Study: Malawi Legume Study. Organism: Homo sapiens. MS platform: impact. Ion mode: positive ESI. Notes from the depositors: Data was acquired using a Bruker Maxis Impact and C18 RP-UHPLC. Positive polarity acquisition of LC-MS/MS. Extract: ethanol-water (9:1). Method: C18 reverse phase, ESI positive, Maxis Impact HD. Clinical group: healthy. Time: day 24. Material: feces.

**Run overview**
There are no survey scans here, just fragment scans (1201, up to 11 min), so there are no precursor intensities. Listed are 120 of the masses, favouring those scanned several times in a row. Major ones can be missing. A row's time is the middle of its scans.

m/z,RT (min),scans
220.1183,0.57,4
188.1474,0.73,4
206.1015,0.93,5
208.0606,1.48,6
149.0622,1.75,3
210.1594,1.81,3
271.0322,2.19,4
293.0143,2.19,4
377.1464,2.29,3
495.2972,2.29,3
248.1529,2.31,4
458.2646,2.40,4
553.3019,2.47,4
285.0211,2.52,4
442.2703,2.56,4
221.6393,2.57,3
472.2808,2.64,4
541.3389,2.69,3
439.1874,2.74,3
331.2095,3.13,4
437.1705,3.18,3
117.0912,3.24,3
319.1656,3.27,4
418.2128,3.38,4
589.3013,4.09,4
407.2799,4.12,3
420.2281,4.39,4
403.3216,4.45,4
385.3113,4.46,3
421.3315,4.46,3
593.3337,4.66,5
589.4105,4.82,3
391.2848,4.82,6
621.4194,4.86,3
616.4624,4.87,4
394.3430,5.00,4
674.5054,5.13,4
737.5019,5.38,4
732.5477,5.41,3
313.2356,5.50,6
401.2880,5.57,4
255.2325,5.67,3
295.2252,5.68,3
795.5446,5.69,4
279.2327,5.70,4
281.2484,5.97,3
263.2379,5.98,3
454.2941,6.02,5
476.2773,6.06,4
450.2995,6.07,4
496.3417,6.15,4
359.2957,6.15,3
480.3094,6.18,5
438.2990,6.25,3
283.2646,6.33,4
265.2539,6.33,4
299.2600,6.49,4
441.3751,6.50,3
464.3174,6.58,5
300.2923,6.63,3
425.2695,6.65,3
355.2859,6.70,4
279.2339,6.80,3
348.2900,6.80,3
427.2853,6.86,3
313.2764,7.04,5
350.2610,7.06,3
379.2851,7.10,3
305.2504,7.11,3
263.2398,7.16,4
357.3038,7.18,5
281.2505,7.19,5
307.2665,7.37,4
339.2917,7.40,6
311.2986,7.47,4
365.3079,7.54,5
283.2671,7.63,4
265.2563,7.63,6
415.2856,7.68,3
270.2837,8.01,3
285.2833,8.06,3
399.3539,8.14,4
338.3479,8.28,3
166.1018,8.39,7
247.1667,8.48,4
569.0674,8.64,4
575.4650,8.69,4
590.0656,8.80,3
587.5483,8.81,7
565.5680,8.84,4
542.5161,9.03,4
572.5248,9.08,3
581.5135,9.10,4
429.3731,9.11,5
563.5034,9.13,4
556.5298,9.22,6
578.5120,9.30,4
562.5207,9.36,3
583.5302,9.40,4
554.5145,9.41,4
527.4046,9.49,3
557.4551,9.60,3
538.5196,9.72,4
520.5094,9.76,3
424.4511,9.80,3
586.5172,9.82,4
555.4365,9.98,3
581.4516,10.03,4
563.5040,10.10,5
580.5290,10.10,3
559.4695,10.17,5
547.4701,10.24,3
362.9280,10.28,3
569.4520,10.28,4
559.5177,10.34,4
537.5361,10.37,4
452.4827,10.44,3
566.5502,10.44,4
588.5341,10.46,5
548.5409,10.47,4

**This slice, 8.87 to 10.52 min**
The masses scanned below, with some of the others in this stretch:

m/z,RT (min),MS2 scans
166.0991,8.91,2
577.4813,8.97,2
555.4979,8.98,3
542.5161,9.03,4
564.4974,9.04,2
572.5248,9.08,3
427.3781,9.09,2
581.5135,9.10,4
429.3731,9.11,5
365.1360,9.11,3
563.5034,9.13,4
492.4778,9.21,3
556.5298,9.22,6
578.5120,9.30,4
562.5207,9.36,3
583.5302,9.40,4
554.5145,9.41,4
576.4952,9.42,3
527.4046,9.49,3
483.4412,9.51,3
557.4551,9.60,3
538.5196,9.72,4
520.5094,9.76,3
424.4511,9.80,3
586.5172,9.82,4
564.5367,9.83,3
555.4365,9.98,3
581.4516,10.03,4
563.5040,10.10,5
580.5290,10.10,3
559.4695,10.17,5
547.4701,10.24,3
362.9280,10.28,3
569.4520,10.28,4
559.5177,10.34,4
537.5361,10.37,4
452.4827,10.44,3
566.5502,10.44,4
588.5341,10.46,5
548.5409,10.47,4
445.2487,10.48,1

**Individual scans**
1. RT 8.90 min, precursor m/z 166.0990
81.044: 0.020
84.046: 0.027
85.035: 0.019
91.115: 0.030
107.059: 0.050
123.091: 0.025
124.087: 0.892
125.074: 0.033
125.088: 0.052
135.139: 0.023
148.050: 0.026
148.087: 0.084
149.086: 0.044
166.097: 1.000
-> Likely formula C8H11N3O ([M+H]+, ion C8H12N3O+). Confidence 0.81.
Annotated peaks: 124.087 = C6H10N3+; 148.087 = C8H10N3+; 166.097 = precursor
Structure candidates for C8H11N3O [M+H]+, most likely first: N-(2,4-diaminophenyl)acetamide, CC(=O)Nc1ccc(N)cc1N (6%); CC(=O)Nc1ccc(C)c(N)n1 (in silico) (5%); CC(=O)Nc1nc(N)ccc1C (in silico) (4%); CC(=O)Nc1cc(C)cc(N)n1 (in silico) (4%); something else (81%)

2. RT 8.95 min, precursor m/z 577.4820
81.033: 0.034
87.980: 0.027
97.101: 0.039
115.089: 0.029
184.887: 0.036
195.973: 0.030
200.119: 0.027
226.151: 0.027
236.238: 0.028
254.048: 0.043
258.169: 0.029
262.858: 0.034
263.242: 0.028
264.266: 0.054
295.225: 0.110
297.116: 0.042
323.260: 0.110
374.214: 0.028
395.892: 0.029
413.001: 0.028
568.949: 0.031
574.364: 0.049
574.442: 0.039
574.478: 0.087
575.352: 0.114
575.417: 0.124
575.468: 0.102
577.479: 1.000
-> Fragments with one fitting formula: 97.101 C7H13+.

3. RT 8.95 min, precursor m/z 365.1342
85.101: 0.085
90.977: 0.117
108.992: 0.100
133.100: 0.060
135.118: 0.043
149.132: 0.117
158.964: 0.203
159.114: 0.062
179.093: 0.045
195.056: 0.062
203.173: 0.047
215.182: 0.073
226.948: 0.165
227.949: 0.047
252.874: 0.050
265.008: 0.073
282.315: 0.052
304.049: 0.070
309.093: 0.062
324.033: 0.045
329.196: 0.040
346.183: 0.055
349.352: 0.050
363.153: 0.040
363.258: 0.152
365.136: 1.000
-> Fragments with one fitting formula: 135.118 C10H15+, 85.101 C6H13+.

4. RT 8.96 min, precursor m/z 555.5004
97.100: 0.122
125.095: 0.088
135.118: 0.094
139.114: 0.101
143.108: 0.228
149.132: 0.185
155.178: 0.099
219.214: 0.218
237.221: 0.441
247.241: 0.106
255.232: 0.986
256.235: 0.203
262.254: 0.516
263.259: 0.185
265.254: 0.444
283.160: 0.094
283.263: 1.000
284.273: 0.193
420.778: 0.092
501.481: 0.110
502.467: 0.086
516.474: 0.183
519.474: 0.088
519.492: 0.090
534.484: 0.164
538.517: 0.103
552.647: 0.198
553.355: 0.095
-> Tentatively 11-(11-hydroxyhexadecanoyloxy)octadecanoic acid, CCCCCCCC(CCCCCCCCCC(=O)O)OC(=O)CCCCCCCCCC(O)CCCCC or a related isomer (C34H66O5, [M+H]+). Confidence 0.52.
Annotated peaks: 97.100 = C7H13+; 135.118 = C10H15+; 143.108 = C8H15O2+; 149.132 = C11H17+; 237.221 = C16H29O+; 247.241 = C18H31+; 255.232 = C16H31O2+; 265.254 = C18H33O+; 283.263 = C18H35O2+

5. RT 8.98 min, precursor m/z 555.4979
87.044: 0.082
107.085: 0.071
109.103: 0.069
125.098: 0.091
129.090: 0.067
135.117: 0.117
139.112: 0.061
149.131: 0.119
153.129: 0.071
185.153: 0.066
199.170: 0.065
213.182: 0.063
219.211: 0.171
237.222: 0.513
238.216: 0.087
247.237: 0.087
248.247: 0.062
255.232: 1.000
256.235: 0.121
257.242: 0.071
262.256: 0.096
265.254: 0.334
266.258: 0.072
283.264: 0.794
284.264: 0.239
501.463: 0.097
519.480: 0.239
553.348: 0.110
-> Tentatively 11-(11-hydroxyhexadecanoyloxy)octadecanoic acid, CCCCCCCC(CCCCCCCCCC(=O)O)OC(=O)CCCCCCCCCC(O)CCCCC or a related isomer (C34H66O5, [M+H]+). Confidence 0.52.
Annotated peaks: 87.044 = C4H7O2+; 107.085 = C8H11+; 109.103 = C8H13+; 135.117 = C10H15+; 139.112 = C9H15O+; 153.129 = C10H17O+; 185.153 = C11H21O2+; 199.170 = C12H23O2+; 219.211 = C16H27+; 237.222 = C16H29O+; 255.232 = C16H31O2+; 265.254 = C18H33O+; 283.264 = C18H35O2+; 519.480 = C34H63O3+

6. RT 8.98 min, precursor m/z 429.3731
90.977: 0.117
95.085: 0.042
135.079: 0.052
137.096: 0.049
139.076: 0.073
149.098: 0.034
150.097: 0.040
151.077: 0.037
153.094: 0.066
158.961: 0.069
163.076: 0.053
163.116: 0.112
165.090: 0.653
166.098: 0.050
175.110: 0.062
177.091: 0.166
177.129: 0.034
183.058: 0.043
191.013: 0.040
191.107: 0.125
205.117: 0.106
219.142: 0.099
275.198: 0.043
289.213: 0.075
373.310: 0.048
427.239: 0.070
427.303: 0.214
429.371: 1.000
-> Ion formula C29H49O2+; adduct and structure open.

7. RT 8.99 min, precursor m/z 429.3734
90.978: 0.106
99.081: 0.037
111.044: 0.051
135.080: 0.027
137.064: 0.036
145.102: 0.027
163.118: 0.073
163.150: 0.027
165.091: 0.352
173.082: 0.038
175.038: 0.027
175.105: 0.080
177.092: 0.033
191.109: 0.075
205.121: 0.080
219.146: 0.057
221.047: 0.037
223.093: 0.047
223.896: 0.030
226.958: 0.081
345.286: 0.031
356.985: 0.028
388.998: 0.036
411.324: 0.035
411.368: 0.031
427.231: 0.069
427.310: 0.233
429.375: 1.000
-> Ion formula C29H49O2+; adduct and structure open.

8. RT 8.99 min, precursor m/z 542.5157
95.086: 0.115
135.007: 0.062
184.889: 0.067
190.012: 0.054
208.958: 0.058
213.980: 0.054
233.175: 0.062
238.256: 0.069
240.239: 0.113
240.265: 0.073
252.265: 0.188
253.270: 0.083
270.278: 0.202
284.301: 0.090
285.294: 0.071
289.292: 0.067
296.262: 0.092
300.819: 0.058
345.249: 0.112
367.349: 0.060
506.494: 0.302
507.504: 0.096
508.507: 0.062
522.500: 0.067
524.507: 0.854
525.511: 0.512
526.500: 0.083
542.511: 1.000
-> Losses from the precursor: H2O to 524.507, 2 H2O to 506.494. Candidate ion formulas, none certain: C33H68NO4+, score 0.93. If right, neutral C33H67NO4, [M+H]+. If C33H68NO4+: peaks explained: 524.507 C33H66NO3+, 506.494 C33H64NO2+, 296.262 C18H34NO2+, 289.292 C21H37+, 233.175 C12H25O4+, 95.086 C7H11+.

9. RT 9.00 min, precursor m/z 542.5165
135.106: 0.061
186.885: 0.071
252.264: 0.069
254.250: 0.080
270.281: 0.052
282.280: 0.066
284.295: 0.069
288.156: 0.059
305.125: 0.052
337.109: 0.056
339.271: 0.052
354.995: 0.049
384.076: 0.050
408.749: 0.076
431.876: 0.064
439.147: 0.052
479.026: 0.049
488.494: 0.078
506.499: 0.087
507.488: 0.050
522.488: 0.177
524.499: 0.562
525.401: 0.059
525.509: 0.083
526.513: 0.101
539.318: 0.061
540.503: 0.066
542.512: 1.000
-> Ion formula C33H68NO4+; adduct and structure open. This scan alone may not settle the call.

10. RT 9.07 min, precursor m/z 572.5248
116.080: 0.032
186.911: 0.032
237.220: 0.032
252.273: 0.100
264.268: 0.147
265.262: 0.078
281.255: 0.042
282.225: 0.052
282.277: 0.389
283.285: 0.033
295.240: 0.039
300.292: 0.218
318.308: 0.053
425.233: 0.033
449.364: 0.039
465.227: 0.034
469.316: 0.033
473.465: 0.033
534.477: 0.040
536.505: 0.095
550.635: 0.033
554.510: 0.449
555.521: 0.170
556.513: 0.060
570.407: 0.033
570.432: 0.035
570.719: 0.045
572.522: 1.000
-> Ion formula C34H70NO5+; adduct and structure open. This scan alone may not settle the call.

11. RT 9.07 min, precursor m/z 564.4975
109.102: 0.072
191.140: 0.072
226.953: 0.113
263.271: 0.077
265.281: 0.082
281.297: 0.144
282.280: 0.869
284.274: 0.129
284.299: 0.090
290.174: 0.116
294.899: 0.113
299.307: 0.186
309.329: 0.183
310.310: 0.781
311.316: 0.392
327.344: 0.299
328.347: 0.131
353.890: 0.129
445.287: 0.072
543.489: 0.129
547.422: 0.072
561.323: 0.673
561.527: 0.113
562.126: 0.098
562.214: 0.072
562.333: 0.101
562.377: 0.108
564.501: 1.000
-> Best ion formula, uncertain: C33H67NNaO4+. This ion alone may not settle the call.

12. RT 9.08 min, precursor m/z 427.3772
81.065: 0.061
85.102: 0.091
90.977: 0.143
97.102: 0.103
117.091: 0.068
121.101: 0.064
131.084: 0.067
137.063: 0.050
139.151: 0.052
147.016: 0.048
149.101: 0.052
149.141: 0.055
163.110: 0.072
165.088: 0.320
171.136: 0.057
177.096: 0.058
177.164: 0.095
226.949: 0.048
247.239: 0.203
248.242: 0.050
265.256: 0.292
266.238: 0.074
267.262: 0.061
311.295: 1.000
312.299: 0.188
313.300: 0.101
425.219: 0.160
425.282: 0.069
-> Best ion formula, uncertain: C26H51O4+.

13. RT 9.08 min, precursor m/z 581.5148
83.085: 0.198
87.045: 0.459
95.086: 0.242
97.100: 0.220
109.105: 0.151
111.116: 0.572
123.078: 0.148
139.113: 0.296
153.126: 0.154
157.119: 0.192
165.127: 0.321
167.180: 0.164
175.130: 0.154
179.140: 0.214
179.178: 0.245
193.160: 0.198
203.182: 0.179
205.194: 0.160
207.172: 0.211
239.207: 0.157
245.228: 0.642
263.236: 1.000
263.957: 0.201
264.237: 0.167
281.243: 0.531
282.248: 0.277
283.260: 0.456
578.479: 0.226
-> Likely formula C36H68O5 ([M+H]+, ion C36H69O5+).

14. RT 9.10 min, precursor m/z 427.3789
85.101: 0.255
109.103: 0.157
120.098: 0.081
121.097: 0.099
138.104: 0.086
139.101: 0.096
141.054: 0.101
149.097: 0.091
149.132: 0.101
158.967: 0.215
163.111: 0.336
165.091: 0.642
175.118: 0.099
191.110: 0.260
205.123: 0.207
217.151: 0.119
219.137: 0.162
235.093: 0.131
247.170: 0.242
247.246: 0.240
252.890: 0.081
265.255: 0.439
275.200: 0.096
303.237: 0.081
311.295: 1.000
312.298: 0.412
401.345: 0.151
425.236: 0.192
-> Best ion formula, uncertain: C26H51O4+. Confidence 0.79. Likely class: Fatty Acyls.
Annotated peaks: 85.101 = C6H13+; 109.103 = C8H13+; 141.054 = C7H9O3+; 149.097 = C10H13O+; 149.132 = C11H17+; 165.091 = C10H13O2+; 265.255 = C18H33O+; 311.295 = C20H39O2+

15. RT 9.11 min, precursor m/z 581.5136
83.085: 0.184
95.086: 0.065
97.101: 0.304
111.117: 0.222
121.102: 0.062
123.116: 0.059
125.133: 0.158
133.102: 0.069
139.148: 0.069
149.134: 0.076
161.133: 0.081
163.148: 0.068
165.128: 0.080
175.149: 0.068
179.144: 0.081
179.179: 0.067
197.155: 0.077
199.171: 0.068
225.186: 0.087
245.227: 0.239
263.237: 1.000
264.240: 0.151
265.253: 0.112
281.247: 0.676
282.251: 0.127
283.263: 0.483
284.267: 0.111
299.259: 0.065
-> Tentatively 12-[(Z,12R)-12-hydroxyoctadec-9-enoyl]oxyoctadecanoic acid, CCCCCCC(O)CC=CCCCCCCCC(=O)OC(CCCCCC)CCCCCCCCCCC(=O)O or a related isomer (C36H68O5, [M+H]+). Confidence 0.52. Likely class: Fatty Acyls.
Annotated peaks: 83.085 = C6H11+; 95.086 = C7H11+; 97.101 = C7H13+; 111.117 = C8H15+; 121.102 = C9H13+; 125.133 = C9H17+; 133.102 = C10H13+; 139.148 = C10H19+; 149.134 = C11H17+; 161.133 = C12H17+; 163.148 = C12H19+; 165.128 = C11H17O+; 175.149 = C13H19+; 179.144 = C12H19O+; 179.179 = C13H23+; 197.155 = C12H21O2+; 199.171 = C12H23O2+; 225.186 = C14H25O2+; 245.227 = C18H29+; 263.237 = C18H31O+; 265.253 = C18H33O+; 281.247 = C18H33O2+; 283.263 = C18H35O2+; 299.259 = C18H35O3+
Structure candidates for C36H68O5 [M+H]+, most likely first: 12-[(Z,12R)-12-hydroxyoctadec-9-enoyl]oxyoctadecanoic acid, CCCCCCC(O)CC=CCCCCCCCC(=O)OC(CCCCCC)CCCCCCCCCCC(=O)O (24%); something else (76%)

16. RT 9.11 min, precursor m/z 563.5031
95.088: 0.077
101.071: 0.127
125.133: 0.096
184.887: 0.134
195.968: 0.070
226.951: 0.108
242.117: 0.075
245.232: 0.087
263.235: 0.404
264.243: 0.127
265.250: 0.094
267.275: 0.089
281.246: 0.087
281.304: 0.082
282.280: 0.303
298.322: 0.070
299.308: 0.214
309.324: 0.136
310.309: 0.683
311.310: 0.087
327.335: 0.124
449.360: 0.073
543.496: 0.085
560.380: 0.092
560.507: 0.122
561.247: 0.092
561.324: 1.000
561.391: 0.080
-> Ion formula C36H67O4+; adduct and structure open. This scan alone may not settle the call. Some main peaks are unassigned, so the spectrum may be mixed.

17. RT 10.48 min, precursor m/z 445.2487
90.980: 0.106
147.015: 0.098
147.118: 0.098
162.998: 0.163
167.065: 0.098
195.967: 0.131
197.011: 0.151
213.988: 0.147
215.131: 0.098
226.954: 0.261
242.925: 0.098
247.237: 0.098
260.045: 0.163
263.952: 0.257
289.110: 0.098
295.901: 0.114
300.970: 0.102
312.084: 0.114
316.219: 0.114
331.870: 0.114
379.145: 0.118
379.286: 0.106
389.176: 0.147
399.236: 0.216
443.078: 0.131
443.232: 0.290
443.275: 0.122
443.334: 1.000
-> Fragments with one fitting formula: 147.118 C11H15+.

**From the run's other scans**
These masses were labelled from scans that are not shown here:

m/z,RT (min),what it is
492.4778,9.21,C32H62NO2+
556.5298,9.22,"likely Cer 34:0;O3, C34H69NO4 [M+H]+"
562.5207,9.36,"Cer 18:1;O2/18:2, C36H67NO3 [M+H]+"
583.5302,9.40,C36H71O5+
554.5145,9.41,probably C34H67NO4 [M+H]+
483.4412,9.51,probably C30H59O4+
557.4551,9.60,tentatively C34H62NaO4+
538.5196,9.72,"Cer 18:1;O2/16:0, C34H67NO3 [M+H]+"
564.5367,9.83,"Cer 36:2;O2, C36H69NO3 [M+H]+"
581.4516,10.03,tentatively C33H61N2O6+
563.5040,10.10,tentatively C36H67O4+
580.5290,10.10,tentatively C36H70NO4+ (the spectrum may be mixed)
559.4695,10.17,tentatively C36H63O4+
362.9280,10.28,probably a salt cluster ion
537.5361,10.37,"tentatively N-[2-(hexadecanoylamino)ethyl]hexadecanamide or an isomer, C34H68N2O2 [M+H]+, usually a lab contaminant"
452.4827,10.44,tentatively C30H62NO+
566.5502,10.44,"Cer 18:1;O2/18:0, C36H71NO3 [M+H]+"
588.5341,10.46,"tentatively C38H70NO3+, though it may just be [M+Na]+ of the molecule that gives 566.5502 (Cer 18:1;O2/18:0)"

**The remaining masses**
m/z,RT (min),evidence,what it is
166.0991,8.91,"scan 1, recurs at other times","probably C8H11N3O [M+H]+ (perhaps background, or a peak's tail)"
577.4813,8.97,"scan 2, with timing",probably [M+Na]+ of the molecule that gives 555.4979 (C34H66O5)
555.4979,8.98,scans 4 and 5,"tentatively 11-(11-hydroxyhexadecanoyloxy)octadecanoic acid or an isomer, C34H66O5 [M+H]+"
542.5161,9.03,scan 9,probably C33H68NO4+
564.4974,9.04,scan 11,tentatively C33H67NNaO4+
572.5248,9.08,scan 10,probably C34H70NO5+
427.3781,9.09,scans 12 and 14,tentatively C26H51O4+
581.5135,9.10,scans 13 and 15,"tentatively 12-[(Z,12R)-12-hydroxyoctadec-9-enoyl]oxyoctadecanoic acid or an isomer, C36H68O5 [M+H]+"
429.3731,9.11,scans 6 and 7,probably C29H49O2+
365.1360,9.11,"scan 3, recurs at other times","unlabelled (perhaps background, or a peak's tail)"
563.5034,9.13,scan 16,probably C36H67O4+ (the spectrum may be mixed)
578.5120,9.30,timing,probably [M+Na]+ of the molecule that gives 556.5298 (likely Cer 34:0;O3)
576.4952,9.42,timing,probably [M+Na]+ of the molecule that gives 554.5145 (C34H67NO4)
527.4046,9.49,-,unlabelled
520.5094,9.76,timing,probably [M+H-H2O]+ of the molecule that gives 538.5196 (Cer 18:1;O2/16:0)
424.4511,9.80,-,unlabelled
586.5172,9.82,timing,probably [M+Na]+ of the molecule that gives 564.5367 (Cer 36:2;O2)
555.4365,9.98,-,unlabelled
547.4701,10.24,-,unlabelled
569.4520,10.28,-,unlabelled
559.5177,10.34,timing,"probably [M+Na]+ of the molecule that gives 537.5361 (tentatively N-[2-(hexadecanoylamino)ethyl]hexadecanamide or an isomer), usually a lab contaminant"
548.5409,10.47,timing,probably [M+H-H2O]+ of the molecule that gives 566.5502 (Cer 18:1;O2/18:0)
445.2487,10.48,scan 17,unlabelled

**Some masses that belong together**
- At 8.98 min, 2 masses probably come from one molecule, tentatively 11-(11-hydroxyhexadecanoyloxy)octadecanoic acid or an isomer (C34H66O5): 555.4979 [M+H]+ and 577.4813 [M+Na]+.
- At 9.22 min, 2 masses probably come from one molecule, likely Cer 34:0;O3 (C34H69NO4): 556.5298 [M+H]+ and 578.5120 [M+Na]+.
- At 9.41 min, 2 masses probably come from one molecule, C34H67NO4: 554.5145 [M+H]+ and 576.4952 [M+Na]+.
- At 9.72 min, 2 masses probably come from one molecule, Cer 18:1;O2/16:0 (C34H67NO3): 538.5196 [M+H]+ and 520.5094 [M+H-H2O]+.
- At 9.83 min, 2 masses probably come from one molecule, Cer 36:2;O2 (C36H69NO3): 564.5367 [M+H]+ and 586.5172 [M+Na]+.
- At 10.37 min, 2 masses probably come from one molecule, tentatively N-[2-(hexadecanoylamino)ethyl]hexadecanamide or an isomer (C34H68N2O2), usually a lab contaminant: 537.5361 [M+H]+ and 559.5177 [M+Na]+.
- At 10.44 min, 2 masses probably come from one molecule, Cer 18:1;O2/18:0 (C36H71NO3): 566.5502 [M+H]+ and 548.5409 [M+H-H2O]+.